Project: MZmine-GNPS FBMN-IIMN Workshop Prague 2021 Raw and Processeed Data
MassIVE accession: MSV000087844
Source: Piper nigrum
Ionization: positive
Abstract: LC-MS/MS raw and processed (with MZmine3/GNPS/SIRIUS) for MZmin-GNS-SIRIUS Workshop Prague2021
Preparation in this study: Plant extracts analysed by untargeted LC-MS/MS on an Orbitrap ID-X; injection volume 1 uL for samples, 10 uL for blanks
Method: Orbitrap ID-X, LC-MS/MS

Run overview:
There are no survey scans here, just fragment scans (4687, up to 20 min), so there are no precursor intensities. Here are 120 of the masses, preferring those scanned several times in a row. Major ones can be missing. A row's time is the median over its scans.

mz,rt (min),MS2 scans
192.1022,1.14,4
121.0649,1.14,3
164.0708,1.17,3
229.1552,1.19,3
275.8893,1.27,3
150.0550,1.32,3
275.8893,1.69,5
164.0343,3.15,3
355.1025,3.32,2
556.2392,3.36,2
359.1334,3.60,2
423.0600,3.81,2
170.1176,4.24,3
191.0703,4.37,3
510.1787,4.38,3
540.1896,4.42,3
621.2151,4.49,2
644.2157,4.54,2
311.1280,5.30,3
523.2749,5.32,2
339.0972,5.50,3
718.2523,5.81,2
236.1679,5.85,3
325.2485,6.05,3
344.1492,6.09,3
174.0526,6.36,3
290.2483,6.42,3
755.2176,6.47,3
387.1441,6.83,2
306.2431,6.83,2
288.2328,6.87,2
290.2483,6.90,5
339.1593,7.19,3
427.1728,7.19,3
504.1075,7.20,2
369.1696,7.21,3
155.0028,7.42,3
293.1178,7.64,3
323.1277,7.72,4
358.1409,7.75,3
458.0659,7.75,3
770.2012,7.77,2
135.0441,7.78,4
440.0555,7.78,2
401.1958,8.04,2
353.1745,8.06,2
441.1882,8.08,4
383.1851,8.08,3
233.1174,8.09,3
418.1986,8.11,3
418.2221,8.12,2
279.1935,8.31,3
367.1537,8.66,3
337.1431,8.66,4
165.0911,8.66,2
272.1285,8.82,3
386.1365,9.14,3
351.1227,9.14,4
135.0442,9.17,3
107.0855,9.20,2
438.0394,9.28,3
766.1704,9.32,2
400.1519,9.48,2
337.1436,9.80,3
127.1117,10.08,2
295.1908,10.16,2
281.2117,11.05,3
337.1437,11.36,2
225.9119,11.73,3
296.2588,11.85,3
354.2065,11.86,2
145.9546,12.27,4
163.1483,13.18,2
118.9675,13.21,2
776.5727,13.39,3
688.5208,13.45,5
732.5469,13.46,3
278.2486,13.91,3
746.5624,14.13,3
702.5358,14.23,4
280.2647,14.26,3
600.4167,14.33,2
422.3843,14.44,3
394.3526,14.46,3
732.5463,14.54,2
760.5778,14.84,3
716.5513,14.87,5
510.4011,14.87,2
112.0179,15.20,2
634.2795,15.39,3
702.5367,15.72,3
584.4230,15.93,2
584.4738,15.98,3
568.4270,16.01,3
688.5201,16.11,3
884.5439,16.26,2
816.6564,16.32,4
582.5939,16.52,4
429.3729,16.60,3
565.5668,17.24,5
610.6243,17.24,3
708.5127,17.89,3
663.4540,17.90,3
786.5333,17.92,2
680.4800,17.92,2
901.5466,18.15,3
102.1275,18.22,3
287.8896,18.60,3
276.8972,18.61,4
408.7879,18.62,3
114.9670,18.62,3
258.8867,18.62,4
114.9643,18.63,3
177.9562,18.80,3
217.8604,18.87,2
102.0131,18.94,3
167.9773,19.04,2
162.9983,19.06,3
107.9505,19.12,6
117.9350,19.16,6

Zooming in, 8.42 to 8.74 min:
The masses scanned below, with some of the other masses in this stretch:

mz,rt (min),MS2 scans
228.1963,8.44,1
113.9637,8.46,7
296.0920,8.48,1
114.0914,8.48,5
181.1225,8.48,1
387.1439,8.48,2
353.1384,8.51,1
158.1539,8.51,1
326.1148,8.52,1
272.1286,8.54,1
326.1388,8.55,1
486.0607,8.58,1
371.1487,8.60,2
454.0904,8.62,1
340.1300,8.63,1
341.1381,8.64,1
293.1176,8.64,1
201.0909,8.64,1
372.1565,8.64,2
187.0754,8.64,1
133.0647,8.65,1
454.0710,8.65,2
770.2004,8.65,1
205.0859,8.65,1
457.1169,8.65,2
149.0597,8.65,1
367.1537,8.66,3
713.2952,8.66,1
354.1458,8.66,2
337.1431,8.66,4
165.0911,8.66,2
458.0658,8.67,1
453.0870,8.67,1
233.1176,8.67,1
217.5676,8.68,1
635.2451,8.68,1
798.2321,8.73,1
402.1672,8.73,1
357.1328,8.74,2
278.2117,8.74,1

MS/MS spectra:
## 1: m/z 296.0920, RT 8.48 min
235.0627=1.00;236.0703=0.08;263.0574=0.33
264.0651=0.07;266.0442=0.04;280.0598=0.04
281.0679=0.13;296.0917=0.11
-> Tentatively Piperolactam D, COc1c(OC)c(O)c2c3c(cc4ccccc42)NC(=O)c13 or a related isomer (C17H13NO4, [M+H]+).
Peaks: 296.0917: precursor | 281.0679: C16H11NO4+• | 280.0598: C16H10NO4+ | 266.0442: C15H8NO4+ | 264.0651: C16H10NO3+ | 263.0574: C16H9NO3+• | 236.0703: C15H10NO2+ | 235.0627: C15H9NO2+•

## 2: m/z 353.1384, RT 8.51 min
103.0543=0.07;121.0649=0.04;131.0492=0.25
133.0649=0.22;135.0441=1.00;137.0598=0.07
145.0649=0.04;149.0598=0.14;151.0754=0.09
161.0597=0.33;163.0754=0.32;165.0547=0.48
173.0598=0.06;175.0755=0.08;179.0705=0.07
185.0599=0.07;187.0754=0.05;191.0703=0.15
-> Level 3: related to the [M+H-H2O]+ ion of Knemolic acid B, O=C(O)c1c(O)cccc1CCCCCCc1ccc2c(c1)OCO2, with +CO (+27.9949 Da). (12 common, 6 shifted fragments) That gives C21H21O5+. The scaffold is a hypothesis.
Peaks: 191.0703: C11H11O3+ | 187.0754: C12H11O2+ | 185.0599: C12H9O2+ | 175.0755: C11H11O2+ | 173.0598: C11H9O2+ | 165.0547: C9H9O3+ | 163.0754: C10H11O2+ | 161.0597: C10H9O2+ | 149.0598: C9H9O2+ | 145.0649: C10H9O+ | 137.0598: C8H9O2+ | 135.0441: C8H7O2+ | 133.0649: C9H9O+ | 131.0492: C9H7O+ | 121.0649: C8H9O+ | 103.0543: C8H7+

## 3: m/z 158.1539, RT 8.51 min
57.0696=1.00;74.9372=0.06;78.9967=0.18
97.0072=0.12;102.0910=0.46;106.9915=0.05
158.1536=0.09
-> Likely formula C9H19NO ([M+H]+, ion C9H20NO+). This scan alone may not settle the call.
Structure candidates for C9H19NO [M+H]+, most likely first: N,N-dibutylformamide, CCCCN(C=O)CCCC, p=0.34 | none of these, p=0.66
Peaks: 158.1536: precursor | 102.0910: C5H12NO+ | 57.0696: C4H9+

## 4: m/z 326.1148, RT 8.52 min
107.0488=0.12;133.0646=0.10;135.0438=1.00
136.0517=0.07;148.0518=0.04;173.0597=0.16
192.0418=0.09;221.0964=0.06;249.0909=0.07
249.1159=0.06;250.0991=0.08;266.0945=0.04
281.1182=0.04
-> Likely calcium adduct ion: CaC13H22N2O5+.

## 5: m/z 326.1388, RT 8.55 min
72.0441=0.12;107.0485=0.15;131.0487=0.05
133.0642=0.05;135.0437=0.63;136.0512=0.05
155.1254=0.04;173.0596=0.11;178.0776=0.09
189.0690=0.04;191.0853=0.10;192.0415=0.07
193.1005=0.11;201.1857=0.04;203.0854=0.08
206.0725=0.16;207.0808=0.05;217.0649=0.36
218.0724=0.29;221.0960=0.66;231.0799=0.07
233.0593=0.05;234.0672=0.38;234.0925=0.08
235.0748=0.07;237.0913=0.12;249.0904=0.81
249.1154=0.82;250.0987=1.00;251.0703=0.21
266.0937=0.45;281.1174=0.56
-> Likely formula C19H19NO4 ([M+H]+, ion C19H20NO4+).
Peaks: 281.1174: C18H17O3+ | 266.0937: C17H14O3+• | 251.0703: C16H11O3+ | 250.0987: C17H14O2+• | 249.0904: C17H13O2+ | 237.0913: C16H13O2+ | 235.0748: C16H11O2+ | 234.0672: C16H10O2+• | 233.0593: C16H9O2+ | 231.0799: C17H11O+ | 221.0960: C16H13O+ | 218.0724: C16H10O+• | 217.0649: C16H9O+ | 207.0808: C15H11O+ | 206.0725: C15H10O+• | 203.0854: C16H11+ | 193.1005: C15H13+ | 191.0853: C15H11+ | 189.0690: C15H9+ | 173.0596: C11H9O2+ | 135.0437: C8H7O2+ | 133.0642: C9H9O+ | 131.0487: C9H7O+ | 107.0485: C7H7O+ | 72.0441: C3H6NO+

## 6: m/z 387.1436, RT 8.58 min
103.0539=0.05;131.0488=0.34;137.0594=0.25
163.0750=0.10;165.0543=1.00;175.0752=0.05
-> Likely formula C21H22O7 ([M+H]+, ion C21H23O7+). Likely class: Furanoid lignans.
Structure candidates for C21H22O7 [M+H]+, most likely first: COc1cc(CC2COC(=O)C2Cc2cc(OC)c3c(c2)OCO3)ccc1O (in silico), p=0.20 | none of these, p=0.80
Peaks: 175.0752: C11H11O2+ | 165.0543: C9H9O3+ | 163.0750: C10H11O2+ | 137.0594: C8H9O2+ | 131.0488: C9H7O+ | 103.0539: C8H7+

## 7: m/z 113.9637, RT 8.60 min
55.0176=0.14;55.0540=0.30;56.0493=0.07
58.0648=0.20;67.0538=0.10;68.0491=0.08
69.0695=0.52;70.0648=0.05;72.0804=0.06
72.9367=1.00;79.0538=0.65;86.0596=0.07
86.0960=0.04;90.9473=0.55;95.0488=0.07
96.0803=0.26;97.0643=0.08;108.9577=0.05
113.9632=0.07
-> No confident formula. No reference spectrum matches.

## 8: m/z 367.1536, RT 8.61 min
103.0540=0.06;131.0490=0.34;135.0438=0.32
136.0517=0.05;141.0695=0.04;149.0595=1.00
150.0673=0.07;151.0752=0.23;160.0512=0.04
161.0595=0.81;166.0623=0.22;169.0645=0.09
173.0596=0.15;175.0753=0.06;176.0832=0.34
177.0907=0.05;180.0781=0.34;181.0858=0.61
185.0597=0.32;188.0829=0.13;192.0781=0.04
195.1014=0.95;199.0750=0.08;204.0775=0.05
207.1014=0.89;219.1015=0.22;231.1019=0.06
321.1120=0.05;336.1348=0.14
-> Ranked ion formulas (unconfirmed): C22H23O5+, score 0.88. If C22H23O5+: fragment formulas: 321.1120 C20H17O4+, 231.1019 C14H15O3+, 219.1015 C13H15O3+, 207.1014 C12H15O3+, 199.0750 C13H11O2+, 195.1014 C11H15O3+, 185.0597 C12H9O2+, 181.0858 C10H13O3+, 177.0907 C11H13O2+, 175.0753 C11H11O2+, 173.0596 C11H9O2+, 169.0645 C12H9O+, 161.0595 C10H9O2+, 151.0752 C9H11O2+, 149.0595 C9H9O2+, 141.0695 C11H9+, 135.0438 C8H7O2+, 131.0490 C9H7O+, 103.0540 C8H7+. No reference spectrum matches.

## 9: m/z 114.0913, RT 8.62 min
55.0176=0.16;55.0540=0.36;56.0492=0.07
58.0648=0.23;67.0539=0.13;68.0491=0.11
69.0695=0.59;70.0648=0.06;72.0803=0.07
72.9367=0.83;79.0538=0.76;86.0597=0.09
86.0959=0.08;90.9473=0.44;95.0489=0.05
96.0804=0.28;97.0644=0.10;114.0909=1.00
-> Likely formula C6H11NO ([M+H]+, ion C6H12NO+).
Structure candidates, most likely first: Caprolactam, OC1=NCCCCC1 as [M+H]+, p=0.12 | Aminocaproic acid, NCCCCCC(=O)O as [M+H-H2O]+, p=0.04 | Leucine, CC(C)CC(N)C(=O)O as [M+H-H2O]+, p=0.04 | 3-iminohexan-2-one, CCCC(=N)C(C)=O as [M+H]+, p=0.03 | none of these, p=0.77
Peaks: 114.0909: precursor | 97.0644: C6H9O+ | 96.0804: C6H10N+ | 86.0959: C5H12N+ | 86.0597: C4H8NO+ | 79.0538: C6H7+ | 72.0803: C4H10N+ | 70.0648: C4H8N+ | 69.0695: C5H9+ | 68.0491: C4H6N+ | 67.0539: C5H7+ | 58.0648: C3H8N+ | 56.0492: C3H6N+ | 55.0540: C4H7+ | 55.0176: C3H3O+

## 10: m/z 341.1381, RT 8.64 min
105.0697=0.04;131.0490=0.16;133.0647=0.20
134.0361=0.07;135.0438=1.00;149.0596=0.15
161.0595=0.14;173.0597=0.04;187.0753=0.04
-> Level 3: related to the [M+H-H2O]+ ion of Knemolic acid B, O=C(O)c1c(O)cccc1CCCCCCc1ccc2c(c1)OCO2, with +O (+15.9949 Da). 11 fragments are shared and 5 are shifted. Ion formula C20H21O5+. Likely change: an extra oxygen (hydroxylated or oxidized form). The link is tentative.
Peaks: 187.0753: C12H11O2+ | 173.0597: C11H9O2+ | 161.0595: C10H9O2+ | 149.0596: C9H9O2+ | 135.0438: C8H7O2+ | 133.0647: C9H9O+ | 131.0490: C9H7O+ | 105.0697: C8H9+

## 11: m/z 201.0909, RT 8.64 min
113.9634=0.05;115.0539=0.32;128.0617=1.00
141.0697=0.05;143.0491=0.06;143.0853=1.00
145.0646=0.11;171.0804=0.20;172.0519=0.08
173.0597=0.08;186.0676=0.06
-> Composition C13H13O2+; not identified further.
Peaks: 173.0597: C11H9O2+ | 171.0804: C12H11O+ | 145.0646: C10H9O+ | 143.0853: C11H11+ | 143.0491: C10H7O+ | 141.0697: C11H9+ | 128.0617: C10H8+• | 115.0539: C9H7+

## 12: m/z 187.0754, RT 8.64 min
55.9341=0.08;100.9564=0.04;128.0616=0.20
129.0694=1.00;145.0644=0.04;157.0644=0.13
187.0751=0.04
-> Composition C12H11O2+; not identified further.
Peaks: 187.0751: precursor | 157.0644: C11H9O+ | 145.0644: C10H9O+ | 129.0694: C10H9+ | 128.0616: C10H8+•

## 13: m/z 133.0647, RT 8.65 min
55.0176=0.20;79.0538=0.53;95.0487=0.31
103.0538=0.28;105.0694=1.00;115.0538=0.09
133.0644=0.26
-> Composition C9H9O+; not identified further.
Peaks: 133.0644: precursor | 115.0538: C9H7+ | 105.0694: C8H9+ | 103.0538: C8H7+ | 95.0487: C6H7O+ | 79.0538: C6H7+ | 55.0176: C3H3O+

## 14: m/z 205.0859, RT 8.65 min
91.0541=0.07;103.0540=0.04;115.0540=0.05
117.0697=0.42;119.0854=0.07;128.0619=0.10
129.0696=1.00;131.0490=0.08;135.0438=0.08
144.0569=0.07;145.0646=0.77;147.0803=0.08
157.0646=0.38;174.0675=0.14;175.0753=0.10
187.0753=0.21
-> Level 3: related to the [M+H-H2O]+ ion of 1-[3-hydroxy-2-(2-hydroxypropan-2-yl)-2,3-dihydro-1-benzofuran-5-yl]ethanone, CC(=O)c1ccc2c(c1)C(O)C(C(C)(C)O)O2, with -CH2 (-14.0157 Da). (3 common, 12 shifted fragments) That gives C12H13O3+. Treat the relationship as a lead only.
Peaks: 187.0753: C12H11O2+ | 175.0753: C11H11O2+ | 174.0675: C11H10O2+• | 157.0646: C11H9O+ | 145.0646: C10H9O+ | 135.0438: C8H7O2+ | 129.0696: C10H9+ | 119.0854: C9H11+ | 117.0697: C9H9+ | 115.0540: C9H7+ | 91.0541: C7H7+

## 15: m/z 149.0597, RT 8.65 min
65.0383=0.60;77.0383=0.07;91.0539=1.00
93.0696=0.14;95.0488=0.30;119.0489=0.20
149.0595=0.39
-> Composition C9H9O2+; not identified further.
Peaks: 149.0595: precursor | 119.0489: C8H7O+ | 95.0488: C6H7O+ | 93.0696: C7H9+ | 91.0539: C7H7+ | 77.0383: C6H5+ | 65.0383: C5H5+

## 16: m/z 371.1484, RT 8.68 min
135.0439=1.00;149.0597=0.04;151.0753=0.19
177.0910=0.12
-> [M+H]+ of C21H22O6; best candidate, uncertain: Kusunokinin, COc1ccc(CC2COC(=O)C2Cc2ccc3c(c2)OCO3)cc1OC.
Structure candidates for C21H22O6 [M+H]+, most likely first: Kusunokinin, COc1ccc(CC2COC(=O)C2Cc2ccc3c(c2)OCO3)cc1OC, p=0.68 | COc1ccc(CC2COC(=O)C2Cc2cccc3c2OCO3)cc1OC, p=0.04 | none of these, p=0.28
Peaks: 177.0910: C11H13O2+ | 151.0753: C9H11O2+ | 149.0597: C9H9O2+ | 135.0439: C8H7O2+

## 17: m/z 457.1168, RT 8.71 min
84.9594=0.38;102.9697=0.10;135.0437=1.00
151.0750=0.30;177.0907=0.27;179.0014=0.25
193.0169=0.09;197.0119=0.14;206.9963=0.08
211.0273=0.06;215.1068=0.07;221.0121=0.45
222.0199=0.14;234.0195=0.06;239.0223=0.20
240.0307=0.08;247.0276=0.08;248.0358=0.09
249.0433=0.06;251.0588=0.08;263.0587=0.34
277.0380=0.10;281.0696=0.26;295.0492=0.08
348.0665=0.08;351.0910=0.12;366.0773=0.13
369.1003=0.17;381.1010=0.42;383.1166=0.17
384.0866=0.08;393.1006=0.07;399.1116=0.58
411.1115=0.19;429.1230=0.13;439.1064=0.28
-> Likely calcium adduct ion: CaC14H29N2O10S+.

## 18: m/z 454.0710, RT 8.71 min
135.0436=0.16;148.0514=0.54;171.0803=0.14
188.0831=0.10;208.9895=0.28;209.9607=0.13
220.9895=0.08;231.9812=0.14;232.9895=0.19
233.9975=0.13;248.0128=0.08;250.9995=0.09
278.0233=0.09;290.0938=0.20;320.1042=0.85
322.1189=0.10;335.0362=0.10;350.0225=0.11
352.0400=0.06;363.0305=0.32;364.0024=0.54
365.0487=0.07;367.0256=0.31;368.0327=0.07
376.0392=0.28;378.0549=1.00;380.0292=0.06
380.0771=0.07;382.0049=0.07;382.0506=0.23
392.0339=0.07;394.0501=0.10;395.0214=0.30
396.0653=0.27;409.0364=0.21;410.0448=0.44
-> Likely metal adduct ion.

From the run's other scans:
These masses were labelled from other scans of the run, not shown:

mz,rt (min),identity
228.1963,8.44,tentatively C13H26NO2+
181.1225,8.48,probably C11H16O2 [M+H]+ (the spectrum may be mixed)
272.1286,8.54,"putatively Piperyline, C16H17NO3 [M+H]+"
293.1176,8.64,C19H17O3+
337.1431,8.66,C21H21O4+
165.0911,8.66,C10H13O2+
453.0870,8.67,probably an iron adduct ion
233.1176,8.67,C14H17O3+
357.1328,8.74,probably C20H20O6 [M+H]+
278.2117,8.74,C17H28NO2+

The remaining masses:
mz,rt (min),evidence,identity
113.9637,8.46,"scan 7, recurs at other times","unassigned (perhaps background, or a peak's tail)"
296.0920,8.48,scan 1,"tentatively Piperolactam D or an isomer, C17H13NO4 [M+H]+"
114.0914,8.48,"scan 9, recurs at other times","probably C6H11NO [M+H]+ (perhaps background, or a peak's tail)"
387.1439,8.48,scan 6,probably C21H22O7 [M+H]+
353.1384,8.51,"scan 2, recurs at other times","C21H21O5+ (perhaps background, or a peak's tail)"
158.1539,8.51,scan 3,probably C9H19NO [M+H]+
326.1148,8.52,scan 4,probably a calcium adduct ion
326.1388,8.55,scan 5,probably C19H19NO4 [M+H]+
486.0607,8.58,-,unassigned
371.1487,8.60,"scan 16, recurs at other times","tentatively Kusunokinin, C21H22O6 [M+H]+ (perhaps background, or a peak's tail)"
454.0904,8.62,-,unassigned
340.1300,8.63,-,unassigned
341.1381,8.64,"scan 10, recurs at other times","C20H21O5+ (perhaps background, or a peak's tail)"
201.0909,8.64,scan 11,C13H13O2+
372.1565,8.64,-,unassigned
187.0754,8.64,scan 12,C12H11O2+
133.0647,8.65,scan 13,C9H9O+
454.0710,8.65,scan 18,probably a metal adduct ion
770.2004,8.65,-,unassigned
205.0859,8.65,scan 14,C12H13O3+
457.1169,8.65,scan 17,probably a calcium adduct ion
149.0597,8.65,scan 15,C9H9O2+
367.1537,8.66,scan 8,unassigned
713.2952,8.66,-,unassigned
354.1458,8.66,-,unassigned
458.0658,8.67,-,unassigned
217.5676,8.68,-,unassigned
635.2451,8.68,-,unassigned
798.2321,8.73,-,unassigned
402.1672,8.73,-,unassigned